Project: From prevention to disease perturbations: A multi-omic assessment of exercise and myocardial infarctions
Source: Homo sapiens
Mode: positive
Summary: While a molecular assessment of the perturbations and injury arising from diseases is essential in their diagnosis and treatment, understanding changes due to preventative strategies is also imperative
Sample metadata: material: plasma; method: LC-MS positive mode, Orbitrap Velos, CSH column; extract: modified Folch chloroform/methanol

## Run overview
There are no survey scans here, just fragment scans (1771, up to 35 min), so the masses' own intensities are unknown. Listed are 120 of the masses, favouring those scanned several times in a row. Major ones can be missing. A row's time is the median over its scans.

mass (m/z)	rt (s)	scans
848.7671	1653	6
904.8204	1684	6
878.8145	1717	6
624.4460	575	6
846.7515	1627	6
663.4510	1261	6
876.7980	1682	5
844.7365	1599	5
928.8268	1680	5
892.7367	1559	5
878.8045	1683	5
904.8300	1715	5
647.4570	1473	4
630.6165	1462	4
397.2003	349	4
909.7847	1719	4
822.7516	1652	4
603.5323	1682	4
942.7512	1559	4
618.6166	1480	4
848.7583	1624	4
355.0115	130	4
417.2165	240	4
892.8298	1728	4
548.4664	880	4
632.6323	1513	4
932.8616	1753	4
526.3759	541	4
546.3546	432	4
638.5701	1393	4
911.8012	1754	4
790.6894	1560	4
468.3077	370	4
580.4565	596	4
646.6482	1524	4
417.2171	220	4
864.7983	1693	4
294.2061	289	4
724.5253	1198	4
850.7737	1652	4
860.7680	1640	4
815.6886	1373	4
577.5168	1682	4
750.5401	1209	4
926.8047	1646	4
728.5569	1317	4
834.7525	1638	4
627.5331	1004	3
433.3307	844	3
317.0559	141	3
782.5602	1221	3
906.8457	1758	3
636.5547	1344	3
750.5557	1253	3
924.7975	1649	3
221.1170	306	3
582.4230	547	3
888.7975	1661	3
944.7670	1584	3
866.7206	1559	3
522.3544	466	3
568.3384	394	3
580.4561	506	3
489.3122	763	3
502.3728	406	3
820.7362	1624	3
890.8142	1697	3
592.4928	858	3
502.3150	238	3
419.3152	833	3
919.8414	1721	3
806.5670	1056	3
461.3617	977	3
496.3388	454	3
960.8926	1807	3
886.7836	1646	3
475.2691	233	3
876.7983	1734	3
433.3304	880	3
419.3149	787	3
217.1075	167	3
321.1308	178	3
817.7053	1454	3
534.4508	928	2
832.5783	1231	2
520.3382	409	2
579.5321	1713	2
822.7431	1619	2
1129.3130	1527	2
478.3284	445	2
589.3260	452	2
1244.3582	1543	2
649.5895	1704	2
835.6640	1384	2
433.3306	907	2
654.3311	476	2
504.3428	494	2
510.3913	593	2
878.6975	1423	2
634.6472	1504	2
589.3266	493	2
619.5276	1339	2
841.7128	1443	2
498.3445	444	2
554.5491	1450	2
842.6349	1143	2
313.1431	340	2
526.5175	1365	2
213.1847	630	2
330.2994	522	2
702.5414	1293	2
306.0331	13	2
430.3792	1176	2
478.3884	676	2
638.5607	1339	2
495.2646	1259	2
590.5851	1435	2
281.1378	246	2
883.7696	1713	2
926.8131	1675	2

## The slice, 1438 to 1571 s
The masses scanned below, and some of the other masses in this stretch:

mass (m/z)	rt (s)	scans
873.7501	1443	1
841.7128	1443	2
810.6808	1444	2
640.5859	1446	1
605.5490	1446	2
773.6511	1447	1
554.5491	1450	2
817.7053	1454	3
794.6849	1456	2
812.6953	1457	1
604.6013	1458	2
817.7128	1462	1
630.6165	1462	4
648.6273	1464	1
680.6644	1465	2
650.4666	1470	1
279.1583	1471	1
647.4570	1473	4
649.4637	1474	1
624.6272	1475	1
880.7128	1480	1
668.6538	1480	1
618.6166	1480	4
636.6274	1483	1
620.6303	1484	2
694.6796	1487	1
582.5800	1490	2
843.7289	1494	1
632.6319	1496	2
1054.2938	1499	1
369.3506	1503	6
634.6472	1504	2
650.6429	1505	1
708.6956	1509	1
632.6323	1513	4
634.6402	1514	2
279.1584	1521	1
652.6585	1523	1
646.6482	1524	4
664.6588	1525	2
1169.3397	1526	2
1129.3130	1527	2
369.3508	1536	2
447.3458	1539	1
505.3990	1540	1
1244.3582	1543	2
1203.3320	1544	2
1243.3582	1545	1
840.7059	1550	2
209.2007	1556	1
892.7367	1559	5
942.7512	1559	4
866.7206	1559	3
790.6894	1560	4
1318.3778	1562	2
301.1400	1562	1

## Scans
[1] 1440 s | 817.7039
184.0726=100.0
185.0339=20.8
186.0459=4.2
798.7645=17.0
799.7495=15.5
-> Ion formula probably C47H96N2O6P+. What was isolated is the M+2 isotope of that ion. (p = 0.54)

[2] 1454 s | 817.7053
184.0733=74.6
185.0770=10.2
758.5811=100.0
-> Ion formula probably C47H96N2O6P+. What was isolated is the M+2 isotope of that ion.

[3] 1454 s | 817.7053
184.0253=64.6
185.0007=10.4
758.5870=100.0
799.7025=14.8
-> Ion formula probably C47H96N2O6P+. What was isolated is the M+2 isotope of that ion.

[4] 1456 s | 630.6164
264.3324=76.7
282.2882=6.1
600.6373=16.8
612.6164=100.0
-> Ion formula probably C42H80NO2+. This scan alone may not settle the call. Much of the strong signal is not assigned to this ion.

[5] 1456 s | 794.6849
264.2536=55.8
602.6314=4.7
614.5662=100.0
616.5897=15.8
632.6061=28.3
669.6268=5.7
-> Ion formula probably C48H92NO7+. This scan alone may not settle the call.

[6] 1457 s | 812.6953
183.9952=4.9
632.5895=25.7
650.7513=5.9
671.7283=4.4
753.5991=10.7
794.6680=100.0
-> The ion is C48H94NO8+. This scan alone may not settle the call.

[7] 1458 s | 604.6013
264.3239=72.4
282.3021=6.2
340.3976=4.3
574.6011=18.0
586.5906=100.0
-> Neutral losses: H2O to 586.5906. Ion formula probably C40H78NO2+. This scan alone may not settle the call. (p = 0.82)

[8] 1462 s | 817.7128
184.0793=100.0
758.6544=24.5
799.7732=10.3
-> Ion formula probably C47H98N2O6P+. This scan alone may not settle the call. Much of the strong signal is not assigned to this ion.

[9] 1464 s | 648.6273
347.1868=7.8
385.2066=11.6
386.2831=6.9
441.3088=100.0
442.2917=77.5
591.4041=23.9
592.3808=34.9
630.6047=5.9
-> The ion is C42H82NO3+. This scan alone may not settle the call.

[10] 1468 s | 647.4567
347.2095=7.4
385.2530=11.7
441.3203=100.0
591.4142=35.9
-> The ion is C42H64O3P+. This scan alone may not settle the call.

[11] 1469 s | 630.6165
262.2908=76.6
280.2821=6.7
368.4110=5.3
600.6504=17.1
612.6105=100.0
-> Ion formula probably C42H80NO2+. This scan alone may not settle the call.

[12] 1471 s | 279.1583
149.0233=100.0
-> C16H23O4+; most likely C16H22O4 as [M+H]+. No structure assigned. (p = 0.81). Class: Benzene and substituted derivatives. This scan alone may not settle the call.
Candidates for C16H22O4 [M+H]+, with the chance of each: Dibutyl phthalate, CCCCOC(=O)c1ccccc1C(=O)OCCCC, p=0.25; Diisobutyl phthalate, CC(C)COC(=O)c1ccccc1C(=O)OCC(C)C, p=0.07; Octyl hydrogen phthalate, CCCCCCCCOC(=O)c1ccccc1C(=O)O, p=0.05; none of these, p=0.63

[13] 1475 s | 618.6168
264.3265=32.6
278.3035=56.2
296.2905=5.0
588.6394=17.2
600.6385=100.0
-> Ion formula probably C41H80NO2+. This scan alone may not settle the call. Much of the strong signal is not assigned to this ion.

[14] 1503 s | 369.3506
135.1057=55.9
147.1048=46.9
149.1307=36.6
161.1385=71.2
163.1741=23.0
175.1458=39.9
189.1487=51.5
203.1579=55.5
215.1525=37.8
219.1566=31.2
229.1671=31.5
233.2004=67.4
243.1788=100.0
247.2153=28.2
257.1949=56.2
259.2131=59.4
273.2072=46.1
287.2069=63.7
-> Ion formula probably C27H45+. This scan alone may not settle the call. Much of the strong signal is not assigned to this ion.

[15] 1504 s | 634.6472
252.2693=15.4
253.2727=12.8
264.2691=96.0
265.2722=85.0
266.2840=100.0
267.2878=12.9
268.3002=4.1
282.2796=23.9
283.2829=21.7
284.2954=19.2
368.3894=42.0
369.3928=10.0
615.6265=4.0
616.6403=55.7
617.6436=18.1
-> Reads as inorganic or metal-containing ion. This scan alone may not settle the call. (p = 0.78)

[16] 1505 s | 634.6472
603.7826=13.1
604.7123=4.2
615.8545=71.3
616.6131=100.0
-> Reads as inorganic or metal-containing ion. (p = 0.80)

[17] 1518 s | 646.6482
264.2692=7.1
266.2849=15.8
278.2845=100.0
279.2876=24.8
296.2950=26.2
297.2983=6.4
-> The ion is C43H84NO2+. (p = 0.99) Class: Sphingolipids.

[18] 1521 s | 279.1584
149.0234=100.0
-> C16H23O4+; most likely C16H22O4 as [M+H]+. No structure assigned. (p = 0.81). Class: Benzene and substituted derivatives. This scan alone may not settle the call.
Candidates for C16H22O4 [M+H]+, with the chance of each: Dibutyl phthalate, CCCCOC(=O)c1ccccc1C(=O)OCCCC, p=0.25; Diisobutyl phthalate, CC(C)COC(=O)c1ccccc1C(=O)OCC(C)C, p=0.07; Octyl hydrogen phthalate, CCCCCCCCOC(=O)c1ccccc1C(=O)O, p=0.05; none of these, p=0.63

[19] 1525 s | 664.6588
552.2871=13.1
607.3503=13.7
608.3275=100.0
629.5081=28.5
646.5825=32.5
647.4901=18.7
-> Ion formula probably C43H86NO3+. This scan alone may not settle the call. Much of the strong signal is not assigned to this ion.

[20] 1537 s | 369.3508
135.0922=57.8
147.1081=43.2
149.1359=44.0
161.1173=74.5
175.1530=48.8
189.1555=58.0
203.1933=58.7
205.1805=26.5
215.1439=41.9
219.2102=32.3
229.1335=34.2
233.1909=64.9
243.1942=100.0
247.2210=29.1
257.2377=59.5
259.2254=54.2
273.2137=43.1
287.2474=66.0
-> Ion formula probably C27H45+. This scan alone may not settle the call. Much of the strong signal is not assigned to this ion.

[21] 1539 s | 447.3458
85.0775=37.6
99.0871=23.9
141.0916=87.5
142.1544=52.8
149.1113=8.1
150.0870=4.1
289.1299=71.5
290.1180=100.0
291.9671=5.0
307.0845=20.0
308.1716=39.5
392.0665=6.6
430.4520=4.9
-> Ion formula probably C28H47O4+. Much of the strong signal is not assigned to this ion.

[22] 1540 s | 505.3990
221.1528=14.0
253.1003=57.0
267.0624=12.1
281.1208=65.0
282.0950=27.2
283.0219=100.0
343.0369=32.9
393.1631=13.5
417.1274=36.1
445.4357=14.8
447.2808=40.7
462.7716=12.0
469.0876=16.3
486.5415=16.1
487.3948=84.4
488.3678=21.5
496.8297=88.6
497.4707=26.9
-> Ion formula probably C30H53N2O4+. Much of the strong signal is not assigned to this ion.

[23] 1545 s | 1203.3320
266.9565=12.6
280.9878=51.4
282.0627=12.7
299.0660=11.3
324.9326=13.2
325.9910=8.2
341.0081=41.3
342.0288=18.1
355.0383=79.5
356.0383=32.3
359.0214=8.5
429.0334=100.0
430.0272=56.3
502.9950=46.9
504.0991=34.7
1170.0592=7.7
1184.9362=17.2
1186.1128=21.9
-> Reads as siloxane background ion. This scan alone may not settle the call. (p = 0.93)

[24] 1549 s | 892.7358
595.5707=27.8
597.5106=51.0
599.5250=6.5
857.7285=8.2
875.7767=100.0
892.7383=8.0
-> The ion is C57H98NO6+. This scan alone may not settle the call. Much of the strong signal is not assigned to this ion.

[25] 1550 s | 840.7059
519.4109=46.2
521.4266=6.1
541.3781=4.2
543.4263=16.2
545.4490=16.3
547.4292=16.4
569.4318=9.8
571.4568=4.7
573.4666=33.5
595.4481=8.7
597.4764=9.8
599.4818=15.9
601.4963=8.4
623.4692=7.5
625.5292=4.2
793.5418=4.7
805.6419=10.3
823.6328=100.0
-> Ion formula probably C53H94NO6+. Much of the strong signal is not assigned to this ion.

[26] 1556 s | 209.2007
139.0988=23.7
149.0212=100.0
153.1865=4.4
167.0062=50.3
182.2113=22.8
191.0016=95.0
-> The ion is C13H25N2+. This scan alone may not settle the call. Much of the strong signal is not assigned to this ion.

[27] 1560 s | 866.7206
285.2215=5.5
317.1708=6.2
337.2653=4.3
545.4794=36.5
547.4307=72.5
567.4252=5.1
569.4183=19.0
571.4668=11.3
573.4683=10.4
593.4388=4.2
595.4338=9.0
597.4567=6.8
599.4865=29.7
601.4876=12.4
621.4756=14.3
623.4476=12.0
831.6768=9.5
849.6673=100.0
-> Ion formula probably C55H96NO6+.

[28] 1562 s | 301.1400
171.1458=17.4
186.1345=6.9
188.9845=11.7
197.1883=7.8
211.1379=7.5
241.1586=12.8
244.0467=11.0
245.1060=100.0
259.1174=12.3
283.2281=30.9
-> Ion formula probably C16H22NaO4+. This scan alone may not settle the call.

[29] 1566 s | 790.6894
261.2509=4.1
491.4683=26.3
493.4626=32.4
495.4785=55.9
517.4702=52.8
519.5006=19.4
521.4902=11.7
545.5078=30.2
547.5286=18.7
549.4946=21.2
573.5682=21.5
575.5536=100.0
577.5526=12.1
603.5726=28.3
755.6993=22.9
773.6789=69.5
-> The ion is C49H92NO6+. This scan alone may not settle the call.

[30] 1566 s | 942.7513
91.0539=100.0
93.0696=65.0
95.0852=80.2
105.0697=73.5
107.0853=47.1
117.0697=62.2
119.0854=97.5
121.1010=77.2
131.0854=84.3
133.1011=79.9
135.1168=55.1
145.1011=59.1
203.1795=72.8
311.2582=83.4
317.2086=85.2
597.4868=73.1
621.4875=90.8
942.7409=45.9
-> Lipid: TG 58:11 (C61H96O6, [M+NH4]+).

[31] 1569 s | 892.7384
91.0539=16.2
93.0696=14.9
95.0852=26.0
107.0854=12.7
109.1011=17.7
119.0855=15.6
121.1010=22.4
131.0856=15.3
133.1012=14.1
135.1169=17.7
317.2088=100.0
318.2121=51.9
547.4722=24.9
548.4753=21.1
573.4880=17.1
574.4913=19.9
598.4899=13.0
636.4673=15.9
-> Lipid: TG 54:8 (C57H94O6, [M+NH4]+). Sum composition; the individual chains are not resolved.

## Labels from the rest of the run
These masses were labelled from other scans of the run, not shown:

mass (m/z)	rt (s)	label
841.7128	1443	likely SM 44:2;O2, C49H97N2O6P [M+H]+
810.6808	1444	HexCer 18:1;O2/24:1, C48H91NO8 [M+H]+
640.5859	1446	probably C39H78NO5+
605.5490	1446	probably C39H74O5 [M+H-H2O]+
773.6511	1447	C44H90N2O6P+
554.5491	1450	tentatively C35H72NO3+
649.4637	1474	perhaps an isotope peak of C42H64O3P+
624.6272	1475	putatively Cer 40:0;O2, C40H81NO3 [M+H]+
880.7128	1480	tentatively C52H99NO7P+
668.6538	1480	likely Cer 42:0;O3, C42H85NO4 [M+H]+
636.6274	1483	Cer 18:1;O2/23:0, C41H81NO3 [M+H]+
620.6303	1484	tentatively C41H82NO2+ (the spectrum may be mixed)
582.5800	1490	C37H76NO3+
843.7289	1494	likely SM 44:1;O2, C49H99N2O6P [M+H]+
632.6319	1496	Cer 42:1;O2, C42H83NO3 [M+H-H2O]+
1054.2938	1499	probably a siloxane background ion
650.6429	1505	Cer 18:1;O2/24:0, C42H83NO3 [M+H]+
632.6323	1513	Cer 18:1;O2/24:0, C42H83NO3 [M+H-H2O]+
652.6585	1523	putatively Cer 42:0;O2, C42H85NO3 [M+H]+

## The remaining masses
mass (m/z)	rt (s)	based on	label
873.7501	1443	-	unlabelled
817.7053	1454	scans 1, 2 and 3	perhaps an isotope peak of C47H96N2O6P+
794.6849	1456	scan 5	tentatively C48H92NO7+
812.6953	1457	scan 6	probably C48H94NO8+
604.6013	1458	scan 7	tentatively C40H78NO2+
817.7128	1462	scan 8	tentatively C47H98N2O6P+ (the spectrum may be mixed)
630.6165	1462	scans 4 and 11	tentatively C42H80NO2+ (the spectrum may be mixed)
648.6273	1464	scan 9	probably C42H82NO3+
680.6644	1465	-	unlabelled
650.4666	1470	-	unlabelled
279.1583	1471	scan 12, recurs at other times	probably C16H22O4 [M+H]+ (perhaps background, or a peak's tail)
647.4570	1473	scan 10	probably C42H64O3P+
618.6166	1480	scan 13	tentatively C41H80NO2+ (the spectrum may be mixed)
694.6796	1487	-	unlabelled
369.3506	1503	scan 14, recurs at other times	tentatively C27H45+ (the spectrum may be mixed) (perhaps background, or a peak's tail)
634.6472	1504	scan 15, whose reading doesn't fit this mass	unlabelled
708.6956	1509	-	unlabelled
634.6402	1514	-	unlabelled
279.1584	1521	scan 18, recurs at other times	probably C16H22O4 [M+H]+ (perhaps background, or a peak's tail)
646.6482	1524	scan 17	C43H84NO2+
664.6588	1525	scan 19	tentatively C43H86NO3+ (the spectrum may be mixed)
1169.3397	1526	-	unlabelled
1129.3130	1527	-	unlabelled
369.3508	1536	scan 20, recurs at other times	tentatively C27H45+ (the spectrum may be mixed) (perhaps background, or a peak's tail)
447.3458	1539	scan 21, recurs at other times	tentatively C28H47O4+ (the spectrum may be mixed) (perhaps background, or a peak's tail)
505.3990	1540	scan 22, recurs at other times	tentatively C30H53N2O4+ (the spectrum may be mixed) (perhaps background, or a peak's tail)
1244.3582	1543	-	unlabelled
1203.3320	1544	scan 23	probably a siloxane background ion
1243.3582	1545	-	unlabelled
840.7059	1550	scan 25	tentatively C53H94NO6+ (the spectrum may be mixed)
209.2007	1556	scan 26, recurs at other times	probably C13H25N2+ (the spectrum may be mixed) (perhaps background, or a peak's tail)
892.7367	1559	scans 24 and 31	TG 54:8, C57H94O6 [M+NH4]+
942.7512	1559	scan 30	TG 58:11, C61H96O6 [M+NH4]+
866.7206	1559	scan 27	tentatively C55H96NO6+
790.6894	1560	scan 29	probably C49H92NO6+
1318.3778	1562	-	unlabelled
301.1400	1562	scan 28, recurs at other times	tentatively C16H22NaO4+ (perhaps background, or a peak's tail)